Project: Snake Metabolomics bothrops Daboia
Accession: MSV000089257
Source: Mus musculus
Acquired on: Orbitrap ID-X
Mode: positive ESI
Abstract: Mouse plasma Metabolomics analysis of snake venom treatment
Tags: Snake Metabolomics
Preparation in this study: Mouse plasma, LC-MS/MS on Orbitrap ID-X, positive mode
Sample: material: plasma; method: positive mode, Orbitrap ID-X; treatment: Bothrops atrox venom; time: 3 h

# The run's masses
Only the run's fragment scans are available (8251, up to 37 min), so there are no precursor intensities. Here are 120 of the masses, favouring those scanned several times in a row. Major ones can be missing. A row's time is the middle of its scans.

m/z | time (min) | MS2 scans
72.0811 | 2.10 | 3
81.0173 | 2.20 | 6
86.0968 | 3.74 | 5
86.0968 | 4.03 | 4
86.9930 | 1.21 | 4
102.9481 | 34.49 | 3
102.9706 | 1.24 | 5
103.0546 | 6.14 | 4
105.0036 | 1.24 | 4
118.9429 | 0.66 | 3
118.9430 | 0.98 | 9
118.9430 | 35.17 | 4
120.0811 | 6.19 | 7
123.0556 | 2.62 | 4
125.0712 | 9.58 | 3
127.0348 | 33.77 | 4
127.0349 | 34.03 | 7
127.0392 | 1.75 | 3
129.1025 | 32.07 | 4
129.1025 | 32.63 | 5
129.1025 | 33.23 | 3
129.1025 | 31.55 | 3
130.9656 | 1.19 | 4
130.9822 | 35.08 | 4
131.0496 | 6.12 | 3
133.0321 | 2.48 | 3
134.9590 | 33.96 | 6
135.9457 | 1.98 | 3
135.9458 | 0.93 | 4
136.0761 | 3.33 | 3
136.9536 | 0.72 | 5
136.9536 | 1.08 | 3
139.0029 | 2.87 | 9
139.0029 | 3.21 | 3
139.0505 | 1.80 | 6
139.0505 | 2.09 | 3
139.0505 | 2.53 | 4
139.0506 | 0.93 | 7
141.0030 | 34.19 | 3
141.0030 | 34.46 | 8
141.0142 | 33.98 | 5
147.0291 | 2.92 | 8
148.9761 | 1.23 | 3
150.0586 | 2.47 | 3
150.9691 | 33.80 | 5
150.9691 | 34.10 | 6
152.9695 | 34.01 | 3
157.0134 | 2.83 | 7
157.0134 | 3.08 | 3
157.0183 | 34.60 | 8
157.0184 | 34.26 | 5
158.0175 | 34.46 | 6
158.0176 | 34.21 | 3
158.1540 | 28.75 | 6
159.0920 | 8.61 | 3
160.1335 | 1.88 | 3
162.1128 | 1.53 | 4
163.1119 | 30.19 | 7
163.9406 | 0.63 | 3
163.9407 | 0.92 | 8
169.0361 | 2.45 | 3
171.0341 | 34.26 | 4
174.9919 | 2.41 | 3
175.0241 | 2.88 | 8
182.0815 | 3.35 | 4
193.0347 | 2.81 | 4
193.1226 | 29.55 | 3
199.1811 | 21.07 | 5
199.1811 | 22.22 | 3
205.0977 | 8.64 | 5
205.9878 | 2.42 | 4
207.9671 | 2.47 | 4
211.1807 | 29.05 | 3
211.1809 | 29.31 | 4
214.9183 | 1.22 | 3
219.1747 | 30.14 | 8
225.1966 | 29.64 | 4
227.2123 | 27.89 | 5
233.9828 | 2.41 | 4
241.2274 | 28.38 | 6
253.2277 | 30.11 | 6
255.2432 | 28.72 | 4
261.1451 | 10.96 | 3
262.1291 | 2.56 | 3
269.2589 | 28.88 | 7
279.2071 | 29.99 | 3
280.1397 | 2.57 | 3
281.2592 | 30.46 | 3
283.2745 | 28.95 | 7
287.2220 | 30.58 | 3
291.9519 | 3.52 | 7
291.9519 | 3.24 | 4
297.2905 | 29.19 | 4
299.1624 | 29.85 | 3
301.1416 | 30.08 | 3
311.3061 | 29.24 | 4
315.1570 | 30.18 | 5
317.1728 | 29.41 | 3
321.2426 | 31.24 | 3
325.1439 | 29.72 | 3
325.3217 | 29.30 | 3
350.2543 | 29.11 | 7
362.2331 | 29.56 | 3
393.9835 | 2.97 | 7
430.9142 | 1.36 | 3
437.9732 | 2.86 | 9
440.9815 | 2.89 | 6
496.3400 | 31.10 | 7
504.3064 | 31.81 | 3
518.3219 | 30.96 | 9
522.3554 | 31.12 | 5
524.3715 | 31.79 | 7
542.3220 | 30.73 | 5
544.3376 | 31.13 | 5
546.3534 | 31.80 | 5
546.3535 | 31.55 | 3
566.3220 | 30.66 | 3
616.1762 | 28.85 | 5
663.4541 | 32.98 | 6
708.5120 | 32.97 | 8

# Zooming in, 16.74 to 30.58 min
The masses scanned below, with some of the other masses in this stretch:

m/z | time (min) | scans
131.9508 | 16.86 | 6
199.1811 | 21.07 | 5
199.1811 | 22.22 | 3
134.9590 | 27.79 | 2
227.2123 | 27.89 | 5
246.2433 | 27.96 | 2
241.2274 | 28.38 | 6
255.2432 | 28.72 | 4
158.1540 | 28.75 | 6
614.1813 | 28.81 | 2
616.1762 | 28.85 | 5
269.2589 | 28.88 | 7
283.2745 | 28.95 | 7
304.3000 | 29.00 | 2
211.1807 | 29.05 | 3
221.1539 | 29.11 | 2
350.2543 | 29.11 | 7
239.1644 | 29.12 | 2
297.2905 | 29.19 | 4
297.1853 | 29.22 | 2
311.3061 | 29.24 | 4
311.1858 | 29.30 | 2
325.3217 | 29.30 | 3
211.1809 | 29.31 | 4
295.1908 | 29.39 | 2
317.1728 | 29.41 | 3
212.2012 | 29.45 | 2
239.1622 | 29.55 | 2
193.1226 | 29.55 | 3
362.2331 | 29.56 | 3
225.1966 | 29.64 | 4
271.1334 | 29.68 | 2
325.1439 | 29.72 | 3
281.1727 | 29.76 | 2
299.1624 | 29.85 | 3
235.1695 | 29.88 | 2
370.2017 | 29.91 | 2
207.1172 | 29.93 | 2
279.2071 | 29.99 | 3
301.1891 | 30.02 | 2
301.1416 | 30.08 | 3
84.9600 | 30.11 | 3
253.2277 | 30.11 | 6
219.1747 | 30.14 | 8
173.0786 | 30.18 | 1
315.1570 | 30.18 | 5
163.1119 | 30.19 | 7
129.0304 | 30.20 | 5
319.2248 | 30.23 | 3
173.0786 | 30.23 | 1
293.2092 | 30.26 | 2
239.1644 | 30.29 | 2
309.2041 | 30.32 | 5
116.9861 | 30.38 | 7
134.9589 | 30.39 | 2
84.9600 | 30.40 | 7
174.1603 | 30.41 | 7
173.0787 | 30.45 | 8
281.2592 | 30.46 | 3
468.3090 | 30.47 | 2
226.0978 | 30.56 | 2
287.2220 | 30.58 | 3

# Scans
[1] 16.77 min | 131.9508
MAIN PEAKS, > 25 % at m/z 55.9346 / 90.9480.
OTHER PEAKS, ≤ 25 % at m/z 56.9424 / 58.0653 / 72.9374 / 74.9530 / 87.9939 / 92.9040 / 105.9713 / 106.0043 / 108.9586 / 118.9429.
Likely inorganic or metal-containing ion. Estimated probability 0.80.

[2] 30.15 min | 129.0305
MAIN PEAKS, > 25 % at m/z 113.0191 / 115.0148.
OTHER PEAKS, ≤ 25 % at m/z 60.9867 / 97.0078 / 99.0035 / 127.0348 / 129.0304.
Reads as magnesium adduct ion (MgC6H5N2+). Estimated probability 0.94.

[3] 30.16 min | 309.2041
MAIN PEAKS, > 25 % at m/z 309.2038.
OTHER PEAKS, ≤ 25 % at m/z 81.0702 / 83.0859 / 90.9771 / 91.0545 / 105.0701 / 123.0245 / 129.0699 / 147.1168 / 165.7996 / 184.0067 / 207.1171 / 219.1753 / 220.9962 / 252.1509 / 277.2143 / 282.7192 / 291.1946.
Best ion formula, uncertain: C16H30NaO4+. Estimated probability 0.56.
Peak assignments:
- 309.2038 = precursor
- 291.1946 = C16H28NaO3+ (loss of H2O)
- 219.1753 = C15H23O+
- 147.1168 = C11H15+
- 129.0699 = C10H9+
- 105.0701 = C8H9+
- 91.0545 = C7H7+
- 83.0859 = C6H11+
- 81.0702 = C6H9+

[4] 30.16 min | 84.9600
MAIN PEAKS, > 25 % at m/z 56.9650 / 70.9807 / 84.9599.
Reads as calcium adduct ion (CaCHO2+). Estimated probability 0.93.

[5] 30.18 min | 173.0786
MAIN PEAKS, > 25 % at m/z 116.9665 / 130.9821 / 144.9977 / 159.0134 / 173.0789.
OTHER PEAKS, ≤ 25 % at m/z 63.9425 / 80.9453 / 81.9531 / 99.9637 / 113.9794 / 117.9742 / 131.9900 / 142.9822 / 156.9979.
Best ion formula, uncertain: C6H14NaO4+. Much of the strong signal is not assigned to this ion.

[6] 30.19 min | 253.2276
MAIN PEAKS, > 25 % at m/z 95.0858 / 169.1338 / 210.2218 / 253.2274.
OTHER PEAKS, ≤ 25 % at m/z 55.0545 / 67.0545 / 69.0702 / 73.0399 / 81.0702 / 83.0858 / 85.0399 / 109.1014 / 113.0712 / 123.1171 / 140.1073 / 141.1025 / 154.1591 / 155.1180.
Best ion formula, uncertain: C15H29N2O+. A better scan would help confirm this. Estimated probability 0.79.
Peak assignments:
- 253.2274 = precursor
- 210.2218 = C14H28N+ (loss of HNCO)
- 169.1338 = C9H17N2O+ (loss of C6H12)
- 155.1180 = C8H15N2O+ (loss of C7H14)
- 154.1591 = C10H20N+ (loss of C5H9NO)
- 141.1025 = C7H13N2O+ (loss of C8H16)
- 140.1073 = C8H14NO+ (loss of C7H15N)
- 123.1171 = C9H15+ (loss of C6H14N2O)
- 113.0712 = C5H9N2O+ (loss of C10H20)
- 109.1014 = C8H13+ (loss of C7H16N2O)
- 95.0858 = C7H11+ (loss of C8H18N2O)
- 85.0399 = C3H5N2O+ (loss of C12H24)
- 83.0858 = C6H11+ (loss of C9H18N2O)
- 81.0702 = C6H9+ (loss of C9H20N2O)
- 73.0399 = C2H5N2O+ (loss of C13H24)
- 69.0702 = C5H9+ (loss of C10H20N2O)
- 67.0545 = C5H7+ (loss of C10H22N2O)
- 55.0545 = C4H7+ (loss of C11H22N2O)

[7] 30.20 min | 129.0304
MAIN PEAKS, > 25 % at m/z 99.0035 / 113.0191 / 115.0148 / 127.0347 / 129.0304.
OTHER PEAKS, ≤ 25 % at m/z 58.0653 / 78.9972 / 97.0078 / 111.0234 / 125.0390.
Reads as magnesium adduct ion (MgC6H5N2+). Estimated probability 0.94.

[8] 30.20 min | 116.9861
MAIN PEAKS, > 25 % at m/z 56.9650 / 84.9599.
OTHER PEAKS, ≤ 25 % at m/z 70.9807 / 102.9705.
Likely inorganic or metal-containing ion. Estimated probability 0.80.

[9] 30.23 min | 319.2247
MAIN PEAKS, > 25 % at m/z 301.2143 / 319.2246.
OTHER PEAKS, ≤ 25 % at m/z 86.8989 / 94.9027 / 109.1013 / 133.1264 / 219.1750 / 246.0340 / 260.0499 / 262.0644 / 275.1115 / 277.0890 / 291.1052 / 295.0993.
C18H32NaO3+; most likely C18H32O3 as [M+Na]+. No structure assigned.

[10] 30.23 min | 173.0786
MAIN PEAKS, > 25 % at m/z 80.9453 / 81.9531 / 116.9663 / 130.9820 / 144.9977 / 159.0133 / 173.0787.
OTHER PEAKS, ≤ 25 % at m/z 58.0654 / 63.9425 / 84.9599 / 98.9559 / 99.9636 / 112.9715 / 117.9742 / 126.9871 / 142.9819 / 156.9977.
Best ion formula, uncertain: C6H14NaO4+. Much of the strong signal is not assigned to this ion.

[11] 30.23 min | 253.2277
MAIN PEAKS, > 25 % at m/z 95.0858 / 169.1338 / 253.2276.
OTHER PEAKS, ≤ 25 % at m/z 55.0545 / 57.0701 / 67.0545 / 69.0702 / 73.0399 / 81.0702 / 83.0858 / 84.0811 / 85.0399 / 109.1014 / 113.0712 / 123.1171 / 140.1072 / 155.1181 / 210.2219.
Best ion formula, uncertain: C15H29N2O+. Estimated probability 0.81.
Peak assignments:
- 253.2276 = precursor
- 210.2219 = C14H28N+ (loss of HNCO)
- 169.1338 = C9H17N2O+ (loss of C6H12)
- 155.1181 = C8H15N2O+ (loss of C7H14)
- 140.1072 = C8H14NO+ (loss of C7H15N)
- 123.1171 = C9H15+ (loss of C6H14N2O)
- 113.0712 = C5H9N2O+ (loss of C10H20)
- 109.1014 = C8H13+ (loss of C7H16N2O)
- 95.0858 = C7H11+ (loss of C8H18N2O)
- 85.0399 = C3H5N2O+ (loss of C12H24)
- 84.0811 = C5H10N+ (loss of C10H19NO)
- 83.0858 = C6H11+ (loss of C9H18N2O)
- 81.0702 = C6H9+ (loss of C9H20N2O)
- 73.0399 = C2H5N2O+ (loss of C13H24)
- 69.0702 = C5H9+ (loss of C10H20N2O)
- 67.0545 = C5H7+ (loss of C10H22N2O)
- 57.0701 = C4H9+ (loss of C11H20N2O)
- 55.0545 = C4H7+ (loss of C11H22N2O)

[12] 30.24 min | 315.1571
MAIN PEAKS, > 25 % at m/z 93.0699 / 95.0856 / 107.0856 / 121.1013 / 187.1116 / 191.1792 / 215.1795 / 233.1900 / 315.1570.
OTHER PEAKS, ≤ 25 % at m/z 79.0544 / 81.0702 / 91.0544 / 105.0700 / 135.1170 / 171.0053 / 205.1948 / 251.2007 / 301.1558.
C17H24NaO4+; most likely C17H24O4 as [M+Na]+. No structure assigned. Estimated probability 0.88.
Peak assignments:
- 315.1570 = precursor
- 191.1792 = C14H23+ (loss of C3HNaO4)
- 187.1116 = C13H15O+ (loss of C4H9NaO3)
- 135.1170 = C10H15+ (loss of C7H9NaO4)
- 121.1013 = C9H13+ (loss of C8H11NaO4)
- 107.0856 = C8H11+
- 105.0700 = C8H9+
- 95.0856 = C7H11+
- 93.0699 = C7H9+
- 91.0544 = C7H7+
- 81.0702 = C6H9+
- 79.0544 = C6H7+

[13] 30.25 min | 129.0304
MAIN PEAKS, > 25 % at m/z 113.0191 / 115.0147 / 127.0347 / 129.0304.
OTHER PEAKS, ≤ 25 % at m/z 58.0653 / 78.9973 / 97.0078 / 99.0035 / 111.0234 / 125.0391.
Reads as magnesium adduct ion (MgC6H5N2+). Estimated probability 0.94.

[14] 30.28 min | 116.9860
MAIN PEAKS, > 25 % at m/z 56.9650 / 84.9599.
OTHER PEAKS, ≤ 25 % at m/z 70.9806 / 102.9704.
Likely inorganic or metal-containing ion. Estimated probability 0.80.

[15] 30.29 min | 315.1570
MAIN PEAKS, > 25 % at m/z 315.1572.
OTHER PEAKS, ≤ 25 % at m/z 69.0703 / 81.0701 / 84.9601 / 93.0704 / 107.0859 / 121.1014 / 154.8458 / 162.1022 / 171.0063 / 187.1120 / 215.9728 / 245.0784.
Best ion formula, uncertain: C17H24NaO4+. Estimated probability 0.77.
Peak assignments:
- 315.1572 = precursor
- 245.0784 = C12H14NaO4+ (loss of C5H10)
- 187.1120 = C13H15O+ (loss of C4H9NaO3)
- 121.1014 = C9H13+ (loss of C8H11NaO4)
- 107.0859 = C8H11+
- 93.0704 = C7H9+
- 81.0701 = C6H9+
- 69.0703 = C5H9+
Chance of each structure for C17H24O4 [M+Na]+:
- 0.13 2-[4-(2-methoxyphenyl)-2-propan-2-yloxan-4-yl]acetic acid, COc1ccccc1C1(CC(=O)O)CCOC(C(C)C)C1
- 0.04 CCC1(C)CC(CC(=O)O)(c2ccccc2OC)CCO1
- 0.83 something else

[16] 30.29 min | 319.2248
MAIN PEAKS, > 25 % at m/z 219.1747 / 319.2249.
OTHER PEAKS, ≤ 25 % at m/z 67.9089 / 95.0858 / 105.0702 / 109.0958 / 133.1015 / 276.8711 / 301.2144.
C18H32NaO3+; most likely C18H32O3 as [M+Na]+. No structure assigned. A better scan would help confirm this. Estimated probability 0.83.
Peak assignments:
- 319.2249 = precursor
- 301.2144 = C18H30NaO2+ (loss of H2O)
- 219.1747 = C15H23O+
- 133.1015 = C10H13+
- 105.0702 = C8H9+
- 95.0858 = C7H11+

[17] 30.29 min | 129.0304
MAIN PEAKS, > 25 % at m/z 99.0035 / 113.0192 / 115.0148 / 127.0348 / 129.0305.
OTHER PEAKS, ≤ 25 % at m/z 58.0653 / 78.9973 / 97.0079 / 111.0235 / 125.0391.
Reads as magnesium adduct ion (MgC6H5N2+). Estimated probability 0.94.

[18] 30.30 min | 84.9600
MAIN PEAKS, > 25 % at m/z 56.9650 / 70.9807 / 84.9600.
Reads as calcium adduct ion (CaCHO2+). Estimated probability 0.93.

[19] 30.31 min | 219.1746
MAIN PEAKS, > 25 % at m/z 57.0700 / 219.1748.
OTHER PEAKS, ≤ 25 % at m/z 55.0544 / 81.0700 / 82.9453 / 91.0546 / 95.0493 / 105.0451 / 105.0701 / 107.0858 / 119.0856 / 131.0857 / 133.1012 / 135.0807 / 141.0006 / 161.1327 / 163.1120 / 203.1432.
Tentatively 3,5-Di-tert-butyl-4-hydroxybenzyl alcohol, CC(C)(C)c1cc(CO)cc(C(C)(C)C)c1O (C15H24O2, [M+H-H2O]+). Estimated probability 0.51.
Peak assignments:
- 219.1748 = precursor
- 203.1432 = C14H19O+ (loss of CH4)
- 163.1120 = C11H15O+ (loss of C4H8)
- 161.1327 = C12H17+ (loss of C3H6O)
- 135.0807 = C9H11O+ (loss of C6H12)
- 133.1012 = C10H13+ (loss of C5H10O)
- 131.0857 = C10H11+ (loss of C5H12O)
- 119.0856 = C9H11+ (loss of C6H12O)
- 107.0858 = C8H11+ (loss of C7H12O)
- 105.0701 = C8H9+ (loss of C7H14O)
- 95.0493 = C6H7O+ (loss of C9H16)
- 91.0546 = C7H7+ (loss of C8H16O)
- 81.0700 = C6H9+ (loss of C9H14O)
- 57.0700 = C4H9+ (loss of C11H14O)
- 55.0544 = C4H7+ (loss of C11H16O)
Chance of each structure:
- 0.51 3,5-Di-tert-butyl-4-hydroxybenzyl alcohol, CC(C)(C)c1cc(CO)cc(C(C)(C)C)c1O as [M+H-H2O]+
- 0.05 C=C1C=C(C(C)(C)C)C(=O)C(C(C)(C)C)=C1 as [M+H]+
- 0.44 something else

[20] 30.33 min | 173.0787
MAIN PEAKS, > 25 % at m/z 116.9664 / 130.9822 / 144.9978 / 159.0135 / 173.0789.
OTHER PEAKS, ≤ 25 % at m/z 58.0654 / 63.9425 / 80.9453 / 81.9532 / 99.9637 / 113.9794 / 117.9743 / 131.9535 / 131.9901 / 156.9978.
Best ion formula, uncertain: C6H14NaO4+. Much of the strong signal is not assigned to this ion.

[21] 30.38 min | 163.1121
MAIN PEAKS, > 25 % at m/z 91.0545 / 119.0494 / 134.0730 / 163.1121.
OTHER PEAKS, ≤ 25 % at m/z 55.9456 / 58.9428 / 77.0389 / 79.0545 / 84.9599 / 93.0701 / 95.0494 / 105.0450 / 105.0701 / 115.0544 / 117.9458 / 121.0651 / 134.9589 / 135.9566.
The ion is C11H15O+. Estimated probability 1.00.
Peak assignments:
- 163.1121 = precursor
- 134.0730 = C9H10O+•
- 121.0651 = C8H9O+ (loss of C3H6)
- 119.0494 = C8H7O+ (loss of C3H8)
- 115.0544 = C9H7+
- 105.0701 = C8H9+ (loss of C3H6O)
- 95.0494 = C6H7O+ (loss of C5H8)
- 93.0701 = C7H9+ (loss of C4H6O)
- 91.0545 = C7H7+ (loss of C4H8O)
- 79.0545 = C6H7+ (loss of C5H8O)
- 77.0389 = C6H5+ (loss of C5H10O)
Chance of each structure for C11H14O [M+H]+:
- 0.47 1-(4-propylphenyl)ethanone, CCCc1ccc(C(C)=O)cc1
- 0.53 something else

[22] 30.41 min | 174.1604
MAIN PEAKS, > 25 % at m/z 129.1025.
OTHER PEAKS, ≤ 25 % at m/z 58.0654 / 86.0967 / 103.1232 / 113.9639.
The ion is C8H20N3O+. Estimated probability 0.98.
Peak assignments:
- 129.1025 = C6H13N2O+ (loss of C2H7N)
- 103.1232 = C5H15N2+ (loss of C3H5NO)
- 86.0967 = C5H12N+ (loss of C3H8N2O)
- 58.0654 = C3H8N+ (loss of C5H12N2O)

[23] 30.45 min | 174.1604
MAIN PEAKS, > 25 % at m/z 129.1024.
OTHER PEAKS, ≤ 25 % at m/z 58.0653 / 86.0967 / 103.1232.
The ion is C8H20N3O+. Estimated probability 0.98.
Peak assignments:
- 129.1024 = C6H13N2O+ (loss of C2H7N)
- 103.1232 = C5H15N2+ (loss of C3H5NO)
- 86.0967 = C5H12N+ (loss of C3H8N2O)
- 58.0653 = C3H8N+ (loss of C5H12N2O)

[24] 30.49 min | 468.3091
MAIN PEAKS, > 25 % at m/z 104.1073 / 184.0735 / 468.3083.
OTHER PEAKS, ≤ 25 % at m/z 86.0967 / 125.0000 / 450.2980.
Lipid: LPC 14:0 (C22H46NO7P, [M+H]+). Branching and the place of the chain on the backbone are not determined.
Peak assignments:
- 468.3083 = precursor
- 450.2980 = C22H45NO6P+ (loss of H2O)
- 184.0735 = C5H15NO4P+
- 125.0000 = C2H6O4P+
- 104.1073 = C5H14NO+
- 86.0967 = C5H12N+

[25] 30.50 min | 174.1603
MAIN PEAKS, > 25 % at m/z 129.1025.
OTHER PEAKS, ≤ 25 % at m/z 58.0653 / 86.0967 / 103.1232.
The ion is C8H20N3O+. Estimated probability 0.98.
Peak assignments:
- 129.1025 = C6H13N2O+ (loss of C2H7N)
- 103.1232 = C5H15N2+ (loss of C3H5NO)
- 86.0967 = C5H12N+ (loss of C3H8N2O)
- 58.0653 = C3H8N+ (loss of C5H12N2O)

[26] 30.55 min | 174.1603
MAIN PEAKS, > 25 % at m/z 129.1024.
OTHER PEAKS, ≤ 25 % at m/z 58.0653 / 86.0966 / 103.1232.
The ion is C8H20N3O+. Estimated probability 0.98.
Peak assignments:
- 129.1024 = C6H13N2O+ (loss of C2H7N)
- 103.1232 = C5H15N2+ (loss of C3H5NO)
- 86.0966 = C5H12N+ (loss of C3H8N2O)
- 58.0653 = C3H8N+ (loss of C5H12N2O)

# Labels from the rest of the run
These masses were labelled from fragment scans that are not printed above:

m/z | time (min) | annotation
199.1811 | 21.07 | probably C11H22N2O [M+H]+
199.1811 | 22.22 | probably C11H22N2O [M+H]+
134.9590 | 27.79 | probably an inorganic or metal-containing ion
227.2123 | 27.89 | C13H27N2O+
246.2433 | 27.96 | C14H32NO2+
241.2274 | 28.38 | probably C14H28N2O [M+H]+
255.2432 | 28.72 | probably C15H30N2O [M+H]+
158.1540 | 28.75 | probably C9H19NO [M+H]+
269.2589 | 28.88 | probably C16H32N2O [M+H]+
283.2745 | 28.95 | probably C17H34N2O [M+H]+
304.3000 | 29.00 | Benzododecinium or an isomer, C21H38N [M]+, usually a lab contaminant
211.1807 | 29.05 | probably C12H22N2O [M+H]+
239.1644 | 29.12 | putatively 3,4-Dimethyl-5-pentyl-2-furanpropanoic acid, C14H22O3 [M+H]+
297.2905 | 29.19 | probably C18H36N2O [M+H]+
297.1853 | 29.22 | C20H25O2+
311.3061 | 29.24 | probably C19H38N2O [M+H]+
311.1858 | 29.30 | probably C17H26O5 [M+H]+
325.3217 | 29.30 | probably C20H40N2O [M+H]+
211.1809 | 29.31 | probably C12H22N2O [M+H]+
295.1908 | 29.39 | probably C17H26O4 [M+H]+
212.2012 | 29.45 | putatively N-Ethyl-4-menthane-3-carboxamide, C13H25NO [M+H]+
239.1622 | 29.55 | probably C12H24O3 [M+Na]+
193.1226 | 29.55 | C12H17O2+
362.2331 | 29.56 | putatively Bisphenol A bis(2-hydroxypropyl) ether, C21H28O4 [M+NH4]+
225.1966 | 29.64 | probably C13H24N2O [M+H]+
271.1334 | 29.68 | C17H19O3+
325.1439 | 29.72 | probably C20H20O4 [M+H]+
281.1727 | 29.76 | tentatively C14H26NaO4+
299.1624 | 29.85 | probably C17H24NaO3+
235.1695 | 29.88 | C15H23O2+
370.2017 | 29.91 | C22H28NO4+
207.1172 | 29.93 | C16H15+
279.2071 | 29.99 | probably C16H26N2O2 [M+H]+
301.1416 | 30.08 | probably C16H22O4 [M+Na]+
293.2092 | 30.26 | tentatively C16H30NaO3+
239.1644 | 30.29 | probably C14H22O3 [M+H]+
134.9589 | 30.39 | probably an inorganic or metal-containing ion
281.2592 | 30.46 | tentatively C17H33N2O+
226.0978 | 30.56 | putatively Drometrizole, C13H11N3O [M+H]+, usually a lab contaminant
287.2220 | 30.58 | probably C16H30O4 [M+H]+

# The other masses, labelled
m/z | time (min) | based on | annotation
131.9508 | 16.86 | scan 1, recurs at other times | probably an inorganic or metal-containing ion (perhaps background, or a peak's tail)
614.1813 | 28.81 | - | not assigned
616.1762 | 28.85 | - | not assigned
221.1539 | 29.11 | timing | probably [M+H-H2O]+ of the molecule that gives 239.1644 (putatively 3,4-Dimethyl-5-pentyl-2-furanpropanoic acid)
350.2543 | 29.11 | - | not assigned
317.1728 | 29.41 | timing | probably [M+Na]+ of the molecule that gives 295.1908 (C17H26O4)
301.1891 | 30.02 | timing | probably [M+Na]+ of the molecule that gives 279.2071 (C16H26N2O2)
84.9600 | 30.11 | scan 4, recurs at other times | probably a calcium adduct ion (perhaps background, or a peak's tail)
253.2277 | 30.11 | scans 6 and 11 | tentatively C15H29N2O+
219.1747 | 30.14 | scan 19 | tentatively 3,5-Di-tert-butyl-4-hydroxybenzyl alcohol, C15H24O2 [M+H-H2O]+, usually a lab contaminant
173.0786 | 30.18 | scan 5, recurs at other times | tentatively C6H14NaO4+ (the spectrum may be mixed) (perhaps background, or a peak's tail)
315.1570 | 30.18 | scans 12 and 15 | probably C17H24O4 [M+Na]+
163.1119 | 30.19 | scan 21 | C11H15O+
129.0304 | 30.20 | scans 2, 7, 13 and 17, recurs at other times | probably a magnesium adduct ion (perhaps background, or a peak's tail)
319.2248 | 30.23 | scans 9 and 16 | probably C18H32O3 [M+Na]+
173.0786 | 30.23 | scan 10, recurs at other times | tentatively C6H14NaO4+ (the spectrum may be mixed) (perhaps background, or a peak's tail)
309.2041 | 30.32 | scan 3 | tentatively C16H30NaO4+
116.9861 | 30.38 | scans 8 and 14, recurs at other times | probably an inorganic or metal-containing ion (perhaps background, or a peak's tail)
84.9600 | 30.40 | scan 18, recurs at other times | probably a calcium adduct ion (perhaps background, or a peak's tail)
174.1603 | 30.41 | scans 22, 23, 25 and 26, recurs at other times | C8H20N3O+ (perhaps background, or a peak's tail)
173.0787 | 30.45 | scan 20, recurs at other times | tentatively C6H14NaO4+ (the spectrum may be mixed) (perhaps background, or a peak's tail)
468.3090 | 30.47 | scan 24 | LPC 14:0, C22H46NO7P [M+H]+

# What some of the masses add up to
- At 29.12 min, 2 masses probably come from one molecule, putatively 3,4-Dimethyl-5-pentyl-2-furanpropanoic acid (C14H22O3): 239.1644 [M+H]+ and 221.1539 [M+H-H2O]+.
- At 29.39 min, 2 masses probably come from one molecule, C17H26O4: 295.1908 [M+H]+ and 317.1728 [M+Na]+.
- At 29.99 min, 2 masses probably come from one molecule, C16H26N2O2: 279.2071 [M+H]+ and 301.1891 [M+Na]+.